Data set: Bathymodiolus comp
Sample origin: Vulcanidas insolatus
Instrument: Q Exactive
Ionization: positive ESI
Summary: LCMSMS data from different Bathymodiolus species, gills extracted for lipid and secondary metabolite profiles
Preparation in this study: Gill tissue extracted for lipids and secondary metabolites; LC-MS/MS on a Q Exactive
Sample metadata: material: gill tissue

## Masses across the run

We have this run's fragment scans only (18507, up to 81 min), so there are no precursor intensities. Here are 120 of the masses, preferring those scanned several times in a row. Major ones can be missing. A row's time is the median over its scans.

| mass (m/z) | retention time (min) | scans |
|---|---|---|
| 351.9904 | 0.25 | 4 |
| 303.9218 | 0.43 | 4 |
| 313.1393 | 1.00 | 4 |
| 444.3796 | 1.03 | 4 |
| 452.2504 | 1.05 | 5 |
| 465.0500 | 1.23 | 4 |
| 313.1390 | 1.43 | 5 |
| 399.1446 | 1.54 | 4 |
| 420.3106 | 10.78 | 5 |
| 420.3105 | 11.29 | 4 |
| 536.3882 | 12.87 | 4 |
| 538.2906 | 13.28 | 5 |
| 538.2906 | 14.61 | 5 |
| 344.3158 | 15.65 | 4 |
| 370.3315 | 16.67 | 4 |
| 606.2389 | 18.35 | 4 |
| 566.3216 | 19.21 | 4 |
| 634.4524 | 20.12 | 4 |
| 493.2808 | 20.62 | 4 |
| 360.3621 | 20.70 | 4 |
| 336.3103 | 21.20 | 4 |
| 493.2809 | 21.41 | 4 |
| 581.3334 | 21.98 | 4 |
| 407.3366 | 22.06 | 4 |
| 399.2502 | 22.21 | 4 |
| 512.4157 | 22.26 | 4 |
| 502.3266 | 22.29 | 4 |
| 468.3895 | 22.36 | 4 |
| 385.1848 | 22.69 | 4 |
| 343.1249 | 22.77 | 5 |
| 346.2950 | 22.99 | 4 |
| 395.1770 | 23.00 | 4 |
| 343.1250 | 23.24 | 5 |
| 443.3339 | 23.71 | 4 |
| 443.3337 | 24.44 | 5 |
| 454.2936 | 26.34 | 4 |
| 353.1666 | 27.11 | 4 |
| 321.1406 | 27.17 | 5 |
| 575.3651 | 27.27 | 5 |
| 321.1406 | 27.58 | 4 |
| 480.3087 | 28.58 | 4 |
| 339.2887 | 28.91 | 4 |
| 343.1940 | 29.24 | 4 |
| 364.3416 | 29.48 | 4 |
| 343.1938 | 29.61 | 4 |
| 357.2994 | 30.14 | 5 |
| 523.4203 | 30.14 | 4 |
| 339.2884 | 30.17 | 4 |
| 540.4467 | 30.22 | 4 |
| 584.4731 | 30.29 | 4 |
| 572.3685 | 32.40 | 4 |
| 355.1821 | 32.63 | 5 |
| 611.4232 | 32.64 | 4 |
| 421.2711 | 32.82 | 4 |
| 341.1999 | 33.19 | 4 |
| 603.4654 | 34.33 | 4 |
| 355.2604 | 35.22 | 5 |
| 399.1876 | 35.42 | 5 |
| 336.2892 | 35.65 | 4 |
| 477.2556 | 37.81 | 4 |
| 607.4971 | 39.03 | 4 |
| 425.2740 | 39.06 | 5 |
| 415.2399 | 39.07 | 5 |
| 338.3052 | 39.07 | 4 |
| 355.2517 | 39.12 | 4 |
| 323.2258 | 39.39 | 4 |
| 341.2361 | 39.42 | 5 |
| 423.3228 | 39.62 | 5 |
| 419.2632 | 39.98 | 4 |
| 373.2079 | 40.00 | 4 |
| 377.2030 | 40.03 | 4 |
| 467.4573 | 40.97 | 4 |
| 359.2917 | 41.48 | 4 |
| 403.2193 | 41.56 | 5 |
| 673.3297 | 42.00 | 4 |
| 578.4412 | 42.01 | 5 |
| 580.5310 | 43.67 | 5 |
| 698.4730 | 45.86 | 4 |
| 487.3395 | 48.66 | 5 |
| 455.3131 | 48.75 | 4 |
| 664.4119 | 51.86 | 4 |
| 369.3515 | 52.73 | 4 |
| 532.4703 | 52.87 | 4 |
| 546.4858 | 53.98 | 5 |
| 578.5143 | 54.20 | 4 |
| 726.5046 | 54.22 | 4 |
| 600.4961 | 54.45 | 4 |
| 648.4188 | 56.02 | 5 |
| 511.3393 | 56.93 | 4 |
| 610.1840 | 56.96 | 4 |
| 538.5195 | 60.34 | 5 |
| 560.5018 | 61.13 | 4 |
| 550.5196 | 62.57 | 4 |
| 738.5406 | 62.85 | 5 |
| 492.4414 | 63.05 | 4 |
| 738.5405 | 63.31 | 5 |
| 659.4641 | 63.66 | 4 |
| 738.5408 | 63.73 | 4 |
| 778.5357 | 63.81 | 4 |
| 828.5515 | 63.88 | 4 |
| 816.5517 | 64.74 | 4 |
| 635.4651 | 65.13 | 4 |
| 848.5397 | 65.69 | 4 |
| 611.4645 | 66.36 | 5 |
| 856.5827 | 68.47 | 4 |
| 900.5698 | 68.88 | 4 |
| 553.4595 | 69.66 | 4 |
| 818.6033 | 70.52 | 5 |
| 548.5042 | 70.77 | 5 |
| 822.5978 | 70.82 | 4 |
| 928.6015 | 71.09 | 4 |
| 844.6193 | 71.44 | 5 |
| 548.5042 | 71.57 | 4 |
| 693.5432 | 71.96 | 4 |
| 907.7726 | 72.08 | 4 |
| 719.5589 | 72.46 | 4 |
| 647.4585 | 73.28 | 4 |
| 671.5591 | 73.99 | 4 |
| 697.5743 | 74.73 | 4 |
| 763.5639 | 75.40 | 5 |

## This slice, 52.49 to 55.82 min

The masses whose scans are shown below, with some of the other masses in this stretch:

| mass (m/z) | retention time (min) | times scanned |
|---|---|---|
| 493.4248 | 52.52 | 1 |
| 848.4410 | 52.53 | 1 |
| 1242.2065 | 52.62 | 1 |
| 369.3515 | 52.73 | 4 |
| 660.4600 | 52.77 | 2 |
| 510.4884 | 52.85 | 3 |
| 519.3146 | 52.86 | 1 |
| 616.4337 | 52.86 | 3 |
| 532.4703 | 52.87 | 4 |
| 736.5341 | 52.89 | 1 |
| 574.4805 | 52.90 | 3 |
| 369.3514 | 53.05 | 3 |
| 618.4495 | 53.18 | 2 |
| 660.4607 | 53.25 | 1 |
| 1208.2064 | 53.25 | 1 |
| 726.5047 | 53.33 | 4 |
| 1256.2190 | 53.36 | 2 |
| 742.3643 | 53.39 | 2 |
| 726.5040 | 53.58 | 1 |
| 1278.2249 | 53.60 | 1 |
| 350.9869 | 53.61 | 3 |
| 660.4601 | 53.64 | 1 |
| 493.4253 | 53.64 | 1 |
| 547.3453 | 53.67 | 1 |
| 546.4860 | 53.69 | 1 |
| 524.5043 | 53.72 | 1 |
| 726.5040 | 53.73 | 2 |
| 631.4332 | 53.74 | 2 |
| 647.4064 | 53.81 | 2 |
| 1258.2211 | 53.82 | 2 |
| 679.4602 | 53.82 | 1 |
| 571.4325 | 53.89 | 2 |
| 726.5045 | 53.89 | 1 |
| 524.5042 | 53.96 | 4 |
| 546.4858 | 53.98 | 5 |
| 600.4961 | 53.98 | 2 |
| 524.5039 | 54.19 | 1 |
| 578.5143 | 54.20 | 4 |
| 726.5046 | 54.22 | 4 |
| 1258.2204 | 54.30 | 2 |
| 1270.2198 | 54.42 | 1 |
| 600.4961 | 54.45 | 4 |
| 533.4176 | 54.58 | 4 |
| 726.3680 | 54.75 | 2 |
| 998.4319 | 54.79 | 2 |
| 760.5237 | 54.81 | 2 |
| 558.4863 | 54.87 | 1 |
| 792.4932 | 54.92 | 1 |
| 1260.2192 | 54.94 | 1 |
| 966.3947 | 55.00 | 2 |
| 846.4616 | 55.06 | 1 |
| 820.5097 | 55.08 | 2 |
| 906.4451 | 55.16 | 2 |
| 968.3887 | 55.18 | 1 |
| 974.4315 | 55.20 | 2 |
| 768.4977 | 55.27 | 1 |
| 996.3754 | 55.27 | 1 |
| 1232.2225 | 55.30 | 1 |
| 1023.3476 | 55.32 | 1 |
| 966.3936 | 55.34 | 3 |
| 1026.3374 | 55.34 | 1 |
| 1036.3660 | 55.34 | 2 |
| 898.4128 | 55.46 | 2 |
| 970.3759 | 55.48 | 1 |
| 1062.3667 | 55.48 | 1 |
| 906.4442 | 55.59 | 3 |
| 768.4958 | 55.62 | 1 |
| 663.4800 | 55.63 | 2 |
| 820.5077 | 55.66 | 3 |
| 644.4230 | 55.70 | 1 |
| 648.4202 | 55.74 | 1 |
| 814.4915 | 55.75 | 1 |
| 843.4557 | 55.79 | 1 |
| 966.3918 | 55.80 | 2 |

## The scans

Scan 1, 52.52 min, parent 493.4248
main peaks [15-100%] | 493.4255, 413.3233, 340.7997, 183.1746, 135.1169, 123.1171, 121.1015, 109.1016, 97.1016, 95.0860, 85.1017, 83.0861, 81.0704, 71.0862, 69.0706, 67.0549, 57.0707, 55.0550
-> Ion formula probably C31H57O4+.
Annotated peaks: m/z 55.0550 C4H7+; m/z 57.0707 C4H9+; m/z 67.0549 C5H7+; m/z 69.0706 C5H9+; m/z 71.0862 C5H11+; m/z 81.0704 C6H9+; m/z 83.0861 C6H11+; m/z 85.1017 C6H13+; m/z 95.0860 C7H11+; m/z 97.1016 C7H13+; m/z 109.1016 C8H13+; m/z 121.1015 C9H13+; m/z 123.1171 C9H15+; m/z 135.1169 C10H15+; m/z 183.1746 C12H23O+; m/z 493.4255 C31H57O4+ (precursor)

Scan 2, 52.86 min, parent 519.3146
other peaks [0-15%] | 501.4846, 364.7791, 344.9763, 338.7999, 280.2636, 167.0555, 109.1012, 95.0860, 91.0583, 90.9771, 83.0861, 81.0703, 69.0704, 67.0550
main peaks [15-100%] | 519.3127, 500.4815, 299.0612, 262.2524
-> Likely siloxane background ion. A better scan would help confirm this.

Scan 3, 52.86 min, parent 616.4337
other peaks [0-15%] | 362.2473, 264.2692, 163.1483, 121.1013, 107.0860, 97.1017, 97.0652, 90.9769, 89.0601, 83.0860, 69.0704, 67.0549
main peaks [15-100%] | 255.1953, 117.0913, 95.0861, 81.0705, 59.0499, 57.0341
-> A weak lead: PE 28:1, C33H64NO8P, [M+H-H2O]+. This ion alone may not settle the call.
Annotated peaks: m/z 57.0341 C3H5O+; m/z 59.0499 C3H7O+; m/z 67.0549 C5H7+; m/z 69.0704 C5H9+; m/z 81.0705 C6H9+; m/z 83.0860 C6H11+; m/z 95.0861 C7H11+; m/z 97.1017 C7H13+; m/z 107.0860 C8H11+; m/z 117.0913 C6H13O2+; m/z 121.1013 C9H13+; m/z 163.1483 C12H19+; m/z 255.1953 C15H27O3+; m/z 264.2692 C18H34N+; m/z 362.2473 C18H37NO4P+

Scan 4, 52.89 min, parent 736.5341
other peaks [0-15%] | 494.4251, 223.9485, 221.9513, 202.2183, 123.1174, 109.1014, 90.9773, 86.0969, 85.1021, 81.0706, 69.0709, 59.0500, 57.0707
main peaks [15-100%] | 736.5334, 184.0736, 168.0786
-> Fragments with one fitting formula: 109.1014 C8H13+, 86.0969 C5H12N+, 81.0706 C6H9+. No confident formula. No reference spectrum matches.

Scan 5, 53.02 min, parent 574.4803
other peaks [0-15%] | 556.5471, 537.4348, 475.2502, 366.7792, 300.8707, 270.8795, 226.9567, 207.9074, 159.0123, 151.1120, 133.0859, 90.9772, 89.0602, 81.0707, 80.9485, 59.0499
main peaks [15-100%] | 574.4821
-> Fragments with one fitting formula: 151.1120 C10H15O+, 133.0859 C6H13O3+, 89.0602 C4H9O2+, 81.0707 C6H9+, 59.0499 C3H7O+. No confident formula. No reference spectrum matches.

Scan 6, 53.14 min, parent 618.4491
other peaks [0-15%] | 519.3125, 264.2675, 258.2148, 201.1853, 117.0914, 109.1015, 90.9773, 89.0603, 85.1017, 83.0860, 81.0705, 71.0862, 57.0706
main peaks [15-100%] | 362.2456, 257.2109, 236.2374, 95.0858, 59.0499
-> Composition C33H65NO7P+; not identified further. Likely class: Glycerophospholipids.
Annotated peaks: m/z 57.0706 C4H9+; m/z 59.0499 C3H7O+; m/z 71.0862 C5H11+; m/z 81.0705 C6H9+; m/z 83.0860 C6H11+; m/z 85.1017 C6H13+; m/z 95.0858 C7H11+; m/z 109.1015 C8H13+; m/z 117.0914 C6H13O2+; m/z 201.1853 C12H25O2+; m/z 236.2374 C16H30N+; m/z 362.2456 C18H37NO4P+

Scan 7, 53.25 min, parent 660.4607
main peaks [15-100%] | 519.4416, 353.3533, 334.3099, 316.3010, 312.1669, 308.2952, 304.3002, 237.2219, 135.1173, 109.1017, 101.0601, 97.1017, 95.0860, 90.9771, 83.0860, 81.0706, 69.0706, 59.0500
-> Ion formula probably C35H67NO8P+.
Annotated peaks: m/z 59.0500 C3H7O+; m/z 69.0706 C5H9+; m/z 81.0706 C6H9+; m/z 83.0860 C6H11+; m/z 95.0860 C7H11+; m/z 97.1017 C7H13+; m/z 101.0601 C5H9O2+; m/z 109.1017 C8H13+; m/z 135.1173 C10H15+; m/z 237.2219 C16H29O+; m/z 304.3002 C21H38N+; m/z 308.2952 C20H38NO+; m/z 316.3010 C22H38N+; m/z 519.4416 C33H59O4+ loss of C2H8NO4P

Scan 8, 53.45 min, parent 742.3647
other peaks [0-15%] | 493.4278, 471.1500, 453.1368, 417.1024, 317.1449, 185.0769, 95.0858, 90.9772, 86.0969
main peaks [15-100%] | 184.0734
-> Fragments with one fitting formula: 86.0969 C5H12N+. Formula candidates: C33H58N3NaO12P+, score 0.35. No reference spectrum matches.

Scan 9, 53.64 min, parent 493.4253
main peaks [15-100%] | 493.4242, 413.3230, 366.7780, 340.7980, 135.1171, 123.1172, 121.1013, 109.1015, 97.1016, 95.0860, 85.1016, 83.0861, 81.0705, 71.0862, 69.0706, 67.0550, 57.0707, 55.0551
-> Fragments with one fitting formula: 135.1171 C10H15+, 123.1172 C9H15+, 121.1013 C9H13+, 109.1015 C8H13+, 97.1016 C7H13+, 95.0860 C7H11+, 85.1016 C6H13+, 83.0861 C6H11+, 81.0705 C6H9+, 71.0862 C5H11+, 69.0706 C5H9+, 67.0550 C5H7+. No confident formula. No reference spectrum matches.

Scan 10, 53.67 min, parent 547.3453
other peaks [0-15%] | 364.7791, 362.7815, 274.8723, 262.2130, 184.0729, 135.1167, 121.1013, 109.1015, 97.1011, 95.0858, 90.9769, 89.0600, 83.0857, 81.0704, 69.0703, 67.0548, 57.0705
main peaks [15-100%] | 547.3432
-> Fragments with one fitting formula: 121.1013 C9H13+, 109.1015 C8H13+, 97.1011 C7H13+, 95.0858 C7H11+, 89.0600 C4H9O2+, 83.0857 C6H11+, 81.0704 C6H9+, 69.0703 C5H9+, 67.0548 C5H7+, 57.0705 C4H9+. No confident formula. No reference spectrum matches.

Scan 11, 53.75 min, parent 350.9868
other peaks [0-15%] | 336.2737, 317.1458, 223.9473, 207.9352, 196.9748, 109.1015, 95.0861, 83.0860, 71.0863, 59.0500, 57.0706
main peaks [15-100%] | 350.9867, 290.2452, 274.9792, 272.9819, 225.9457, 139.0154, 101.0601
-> Ion formula probably C9H18Cl3NaO4P+. The selected precursor is its M+2 isotope peak.

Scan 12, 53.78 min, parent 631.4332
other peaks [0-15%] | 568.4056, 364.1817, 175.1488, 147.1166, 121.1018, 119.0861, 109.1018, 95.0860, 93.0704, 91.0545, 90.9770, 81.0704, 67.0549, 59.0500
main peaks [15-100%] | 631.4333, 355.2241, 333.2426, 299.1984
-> Fragments with one fitting formula: 121.1018 C9H13+, 119.0861 C9H11+, 109.1018 C8H13+, 95.0860 C7H11+, 93.0704 C7H9+, 91.0545 C7H7+, 81.0704 C6H9+, 67.0549 C5H7+. No confident formula. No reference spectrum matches.

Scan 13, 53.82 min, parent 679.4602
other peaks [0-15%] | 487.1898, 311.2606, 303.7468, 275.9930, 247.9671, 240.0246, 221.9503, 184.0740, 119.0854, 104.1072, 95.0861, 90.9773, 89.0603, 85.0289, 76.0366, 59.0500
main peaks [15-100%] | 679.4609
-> Fragments with one fitting formula: 119.0854 C9H11+, 104.1072 C5H14NO+, 95.0861 C7H11+, 89.0603 C4H9O2+, 85.0289 C4H5O2+. No confident formula. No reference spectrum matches.

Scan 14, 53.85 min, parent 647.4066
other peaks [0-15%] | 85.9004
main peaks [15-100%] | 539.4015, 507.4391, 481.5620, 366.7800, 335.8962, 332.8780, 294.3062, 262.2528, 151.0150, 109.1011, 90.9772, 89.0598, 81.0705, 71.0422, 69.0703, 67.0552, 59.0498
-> Fragments with one fitting formula: 109.1011 C8H13+, 89.0598 C4H9O2+, 81.0705 C6H9+, 69.0703 C5H9+, 59.0498 C3H7O+. No confident formula. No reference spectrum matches.

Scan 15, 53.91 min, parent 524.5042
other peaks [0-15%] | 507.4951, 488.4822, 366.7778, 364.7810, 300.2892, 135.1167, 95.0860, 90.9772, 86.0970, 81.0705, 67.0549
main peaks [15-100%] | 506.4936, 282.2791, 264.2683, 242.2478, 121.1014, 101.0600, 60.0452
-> Lipid Cer 33:1;O2 (C33H65NO3, [M+H]+); chains and positions are not fixed.
Annotated peaks: m/z 60.0452 C2H6NO+; m/z 67.0549 C5H7+; m/z 81.0705 C6H9+; m/z 86.0970 C5H12N+; m/z 95.0860 C7H11+; m/z 101.0600 C5H9O2+; m/z 121.1014 C9H13+; m/z 135.1167 C10H15+; m/z 242.2478 C15H32NO+; m/z 282.2791 C18H36NO+; m/z 506.4936 C33H64NO2+ loss of H2O

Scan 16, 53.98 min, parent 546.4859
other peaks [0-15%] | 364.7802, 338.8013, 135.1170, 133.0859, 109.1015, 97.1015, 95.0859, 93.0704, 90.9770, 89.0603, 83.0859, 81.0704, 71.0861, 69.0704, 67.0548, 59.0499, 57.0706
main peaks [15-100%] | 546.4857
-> Appears at about the same time as scan 15, and together they fit one molecule, C33H65NO3, as [M+H]+ there and [M+Na]+ here. A weak lead: Cer 33:1;O2, C33H65NO3, [M+Na]+.
Annotated peaks: m/z 57.0706 C4H9+; m/z 59.0499 C3H7O+; m/z 67.0548 C5H7+; m/z 69.0704 C5H9+; m/z 71.0861 C5H11+; m/z 81.0704 C6H9+; m/z 83.0859 C6H11+; m/z 93.0704 C7H9+; m/z 95.0859 C7H11+; m/z 97.1015 C7H13+; m/z 109.1015 C8H13+; m/z 135.1170 C10H15+; m/z 546.4857 C33H65NNaO3+ (precursor)

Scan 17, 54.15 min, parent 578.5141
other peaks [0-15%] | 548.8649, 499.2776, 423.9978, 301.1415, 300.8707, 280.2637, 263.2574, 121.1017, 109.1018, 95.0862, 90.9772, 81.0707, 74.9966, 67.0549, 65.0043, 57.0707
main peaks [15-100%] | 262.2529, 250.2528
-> Likely formula C36H67NO4 ([M+H]+, ion C36H68NO4+).
Annotated peaks: m/z 81.0707 C6H9+; m/z 250.2528 C17H32N+; m/z 262.2529 C18H32N+; m/z 280.2637 C18H34NO+

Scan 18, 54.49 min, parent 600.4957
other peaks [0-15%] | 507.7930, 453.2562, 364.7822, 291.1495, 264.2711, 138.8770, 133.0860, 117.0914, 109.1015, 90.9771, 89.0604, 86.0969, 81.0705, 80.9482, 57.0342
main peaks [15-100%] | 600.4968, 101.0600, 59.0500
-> A weak lead: Cer 36:3;O3, C36H67NO4, [M+Na]+. This ion alone may not settle the call.
Annotated peaks: m/z 57.0342 C3H5O+; m/z 59.0500 C3H7O+; m/z 81.0705 C6H9+; m/z 86.0969 C5H12N+; m/z 101.0600 C5H9O2+; m/z 109.1015 C8H13+; m/z 117.0914 C6H13O2+; m/z 600.4968 C36H67NNaO4+ (precursor)

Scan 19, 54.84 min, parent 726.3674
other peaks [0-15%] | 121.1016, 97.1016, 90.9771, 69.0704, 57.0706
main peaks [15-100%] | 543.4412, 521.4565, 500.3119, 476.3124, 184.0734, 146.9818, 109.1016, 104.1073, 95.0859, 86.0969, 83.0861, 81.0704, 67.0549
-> Fragments with one fitting formula: 121.1016 C9H13+, 109.1016 C8H13+, 104.1073 C5H14NO+, 97.1016 C7H13+, 95.0859 C7H11+, 86.0969 C5H12N+, 83.0861 C6H11+, 81.0704 C6H9+, 69.0704 C5H9+, 67.0549 C5H7+. No confident formula. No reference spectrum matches.

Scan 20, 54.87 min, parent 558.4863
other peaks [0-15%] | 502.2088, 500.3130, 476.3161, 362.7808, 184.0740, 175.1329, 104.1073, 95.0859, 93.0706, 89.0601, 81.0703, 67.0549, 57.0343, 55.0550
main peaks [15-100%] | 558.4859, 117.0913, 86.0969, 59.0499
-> Fragments with one fitting formula: 117.0913 C6H13O2+, 104.1073 C5H14NO+, 86.0969 C5H12N+, 81.0703 C6H9+. No confident formula. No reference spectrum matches.

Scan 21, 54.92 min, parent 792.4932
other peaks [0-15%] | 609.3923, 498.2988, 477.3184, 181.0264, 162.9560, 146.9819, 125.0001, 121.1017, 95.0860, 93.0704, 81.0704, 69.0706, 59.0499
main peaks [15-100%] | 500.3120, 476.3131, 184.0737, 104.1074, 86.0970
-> Fragments with one fitting formula: 121.1017 C9H13+, 104.1074 C5H14NO+, 95.0860 C7H11+, 93.0704 C7H9+, 86.0970 C5H12N+, 81.0704 C6H9+, 69.0706 C5H9+. No confident formula. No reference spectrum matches.

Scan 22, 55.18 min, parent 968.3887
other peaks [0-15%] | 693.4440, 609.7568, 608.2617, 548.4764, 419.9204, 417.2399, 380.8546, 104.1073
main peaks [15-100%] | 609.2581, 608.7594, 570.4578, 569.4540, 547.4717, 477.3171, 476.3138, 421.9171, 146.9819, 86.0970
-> Fragments with one fitting formula: 104.1073 C5H14NO+, 86.0970 C5H12N+. No confident formula. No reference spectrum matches.

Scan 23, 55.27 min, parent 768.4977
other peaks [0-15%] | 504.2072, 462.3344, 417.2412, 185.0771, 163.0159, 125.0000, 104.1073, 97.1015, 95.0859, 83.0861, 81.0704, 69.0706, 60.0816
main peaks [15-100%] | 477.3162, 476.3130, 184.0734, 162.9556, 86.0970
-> A weak lead: PC 32:2, C40H76NO8P, [M+K]+.
Annotated peaks: m/z 60.0816 C3H10N+; m/z 69.0706 C5H9+; m/z 81.0704 C6H9+; m/z 83.0861 C6H11+; m/z 86.0970 C5H12N+; m/z 95.0859 C7H11+; m/z 97.1015 C7H13+; m/z 104.1073 C5H14NO+; m/z 162.9556 C2H5KO4P+

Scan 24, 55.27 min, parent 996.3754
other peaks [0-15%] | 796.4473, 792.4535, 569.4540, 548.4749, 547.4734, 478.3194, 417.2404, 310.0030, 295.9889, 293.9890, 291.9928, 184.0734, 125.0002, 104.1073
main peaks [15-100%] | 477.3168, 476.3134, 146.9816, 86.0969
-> Fragments with one fitting formula: 104.1073 C5H14NO+, 86.0969 C5H12N+. No confident formula. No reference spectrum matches.

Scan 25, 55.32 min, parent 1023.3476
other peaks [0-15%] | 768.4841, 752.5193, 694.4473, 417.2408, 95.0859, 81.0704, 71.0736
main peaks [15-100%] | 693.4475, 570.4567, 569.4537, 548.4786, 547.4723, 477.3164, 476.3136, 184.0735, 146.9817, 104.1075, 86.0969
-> Fragments with one fitting formula: 104.1075 C5H14NO+, 95.0859 C7H11+, 86.0969 C5H12N+, 81.0704 C6H9+. No confident formula. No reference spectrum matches.

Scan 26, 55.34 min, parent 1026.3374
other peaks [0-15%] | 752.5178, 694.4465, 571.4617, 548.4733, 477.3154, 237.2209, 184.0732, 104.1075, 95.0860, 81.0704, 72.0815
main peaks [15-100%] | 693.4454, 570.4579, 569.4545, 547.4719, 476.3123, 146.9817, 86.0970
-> Fragments with one fitting formula: 104.1075 C5H14NO+, 95.0860 C7H11+, 86.0970 C5H12N+, 81.0704 C6H9+, 72.0815 C4H10N+. No confident formula. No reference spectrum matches.

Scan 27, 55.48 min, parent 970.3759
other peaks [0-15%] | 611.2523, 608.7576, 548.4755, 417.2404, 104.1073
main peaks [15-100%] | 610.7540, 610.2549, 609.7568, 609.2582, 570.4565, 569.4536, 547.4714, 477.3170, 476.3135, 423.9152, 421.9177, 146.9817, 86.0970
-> Fragments with one fitting formula: 104.1073 C5H14NO+, 86.0970 C5H12N+. No confident formula. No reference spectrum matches.

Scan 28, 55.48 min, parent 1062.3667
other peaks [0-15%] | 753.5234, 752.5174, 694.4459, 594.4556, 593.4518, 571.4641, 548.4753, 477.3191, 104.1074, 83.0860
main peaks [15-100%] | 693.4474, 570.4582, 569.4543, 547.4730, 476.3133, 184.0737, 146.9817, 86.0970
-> Fragments with one fitting formula: 104.1074 C5H14NO+, 86.0970 C5H12N+. No confident formula. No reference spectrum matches.

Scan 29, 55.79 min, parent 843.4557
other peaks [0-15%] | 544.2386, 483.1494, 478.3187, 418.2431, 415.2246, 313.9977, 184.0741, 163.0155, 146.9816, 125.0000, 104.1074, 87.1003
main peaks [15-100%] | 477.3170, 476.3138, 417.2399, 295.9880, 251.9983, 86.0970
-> Fragments with one fitting formula: 104.1074 C5H14NO+, 86.0970 C5H12N+. No confident formula. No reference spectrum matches.

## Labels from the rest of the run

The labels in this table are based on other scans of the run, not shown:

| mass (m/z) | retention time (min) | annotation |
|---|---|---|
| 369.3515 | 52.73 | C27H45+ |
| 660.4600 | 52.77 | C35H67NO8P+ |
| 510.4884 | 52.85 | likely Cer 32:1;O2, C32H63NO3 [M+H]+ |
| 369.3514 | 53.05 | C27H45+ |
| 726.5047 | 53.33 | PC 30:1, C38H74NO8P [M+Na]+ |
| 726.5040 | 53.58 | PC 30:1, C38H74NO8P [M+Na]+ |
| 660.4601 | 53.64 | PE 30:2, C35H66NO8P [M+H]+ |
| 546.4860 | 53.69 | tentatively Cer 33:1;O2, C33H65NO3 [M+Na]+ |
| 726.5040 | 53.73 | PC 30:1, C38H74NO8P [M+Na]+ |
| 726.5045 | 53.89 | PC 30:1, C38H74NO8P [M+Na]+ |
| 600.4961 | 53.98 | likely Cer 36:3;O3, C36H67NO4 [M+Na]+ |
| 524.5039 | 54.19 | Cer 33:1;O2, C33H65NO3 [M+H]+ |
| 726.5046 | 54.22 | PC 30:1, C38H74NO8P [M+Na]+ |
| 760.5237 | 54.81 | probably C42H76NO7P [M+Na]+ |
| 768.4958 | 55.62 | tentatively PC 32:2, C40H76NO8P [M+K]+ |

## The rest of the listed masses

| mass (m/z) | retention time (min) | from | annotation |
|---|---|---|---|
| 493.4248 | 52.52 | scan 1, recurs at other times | tentatively C31H57O4+ (perhaps background, or a peak's tail) |
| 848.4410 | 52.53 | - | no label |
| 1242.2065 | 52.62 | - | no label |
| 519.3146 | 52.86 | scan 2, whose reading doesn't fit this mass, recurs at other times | no label (perhaps background, or a peak's tail) |
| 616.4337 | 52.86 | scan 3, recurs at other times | tentatively PE 28:1, C33H64NO8P [M+H-H2O]+ (perhaps background, or a peak's tail) |
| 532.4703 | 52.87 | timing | probably [M+Na]+ of the molecule that gives 510.4884 (likely Cer 32:1;O2) |
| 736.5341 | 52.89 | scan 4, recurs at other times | no label (perhaps background, or a peak's tail) |
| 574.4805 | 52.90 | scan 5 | no label |
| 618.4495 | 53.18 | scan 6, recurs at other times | C33H65NO7P+ (perhaps background, or a peak's tail) |
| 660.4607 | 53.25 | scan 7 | tentatively C35H67NO8P+ |
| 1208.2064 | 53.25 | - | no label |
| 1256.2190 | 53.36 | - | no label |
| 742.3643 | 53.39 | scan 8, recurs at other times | no label (perhaps background, or a peak's tail) |
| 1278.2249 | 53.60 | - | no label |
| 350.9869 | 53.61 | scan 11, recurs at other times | perhaps an isotope peak of C9H18Cl3NaO4P+ (perhaps background, or a peak's tail) |
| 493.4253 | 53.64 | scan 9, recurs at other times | no label (perhaps background, or a peak's tail) |
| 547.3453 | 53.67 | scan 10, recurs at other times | no label (perhaps background, or a peak's tail) |
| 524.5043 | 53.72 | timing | probably [M+H]+ of the molecule that gives 546.4860 (tentatively Cer 33:1;O2) |
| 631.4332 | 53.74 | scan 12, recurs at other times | no label (perhaps background, or a peak's tail) |
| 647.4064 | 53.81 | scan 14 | no label |
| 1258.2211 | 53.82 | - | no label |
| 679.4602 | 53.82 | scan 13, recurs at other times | no label (perhaps background, or a peak's tail) |
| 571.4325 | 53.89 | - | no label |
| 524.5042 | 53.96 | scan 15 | Cer 33:1;O2, C33H65NO3 [M+H]+ |
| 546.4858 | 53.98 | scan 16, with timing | probably [M+Na]+ of the molecule that gives 524.5042 (Cer 33:1;O2) |
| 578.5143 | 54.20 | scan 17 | probably C36H67NO4 [M+H]+ |
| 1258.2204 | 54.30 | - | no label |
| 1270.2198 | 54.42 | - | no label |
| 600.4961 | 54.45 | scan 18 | tentatively Cer 36:3;O3, C36H67NO4 [M+Na]+ |
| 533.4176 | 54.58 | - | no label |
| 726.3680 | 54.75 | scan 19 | no label |
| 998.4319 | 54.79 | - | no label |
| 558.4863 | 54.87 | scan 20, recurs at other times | no label (perhaps background, or a peak's tail) |
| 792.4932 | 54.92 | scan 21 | no label |
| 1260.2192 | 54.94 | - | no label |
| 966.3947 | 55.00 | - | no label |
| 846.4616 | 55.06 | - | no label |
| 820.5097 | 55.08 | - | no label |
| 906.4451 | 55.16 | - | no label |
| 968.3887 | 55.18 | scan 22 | no label |
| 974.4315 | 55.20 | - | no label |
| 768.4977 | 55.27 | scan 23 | tentatively PC 32:2, C40H76NO8P [M+K]+ |
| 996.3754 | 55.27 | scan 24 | no label |
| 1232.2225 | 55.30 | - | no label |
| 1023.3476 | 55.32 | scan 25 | no label |
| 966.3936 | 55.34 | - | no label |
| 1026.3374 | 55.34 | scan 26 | no label |
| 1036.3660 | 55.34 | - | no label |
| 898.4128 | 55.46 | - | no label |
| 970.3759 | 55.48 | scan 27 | no label |
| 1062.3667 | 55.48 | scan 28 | no label |
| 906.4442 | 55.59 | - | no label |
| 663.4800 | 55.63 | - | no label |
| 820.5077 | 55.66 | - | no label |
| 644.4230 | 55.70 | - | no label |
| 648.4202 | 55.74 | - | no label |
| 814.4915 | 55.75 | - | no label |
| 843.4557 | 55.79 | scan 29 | no label |
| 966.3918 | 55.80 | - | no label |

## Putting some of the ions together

- At 52.85 min, 2 masses probably come from one molecule, likely Cer 32:1;O2 (C32H63NO3): 510.4884 [M+H]+ and 532.4703 [M+Na]+.
- At 53.69 min, 2 masses probably come from one molecule, tentatively Cer 33:1;O2 (C33H65NO3): 546.4860 [M+Na]+ and 524.5043 [M+H]+.
- At 53.96 min, 2 masses probably come from one molecule, Cer 33:1;O2 (C33H65NO3): 524.5042 [M+H]+ and 546.4858 [M+Na]+.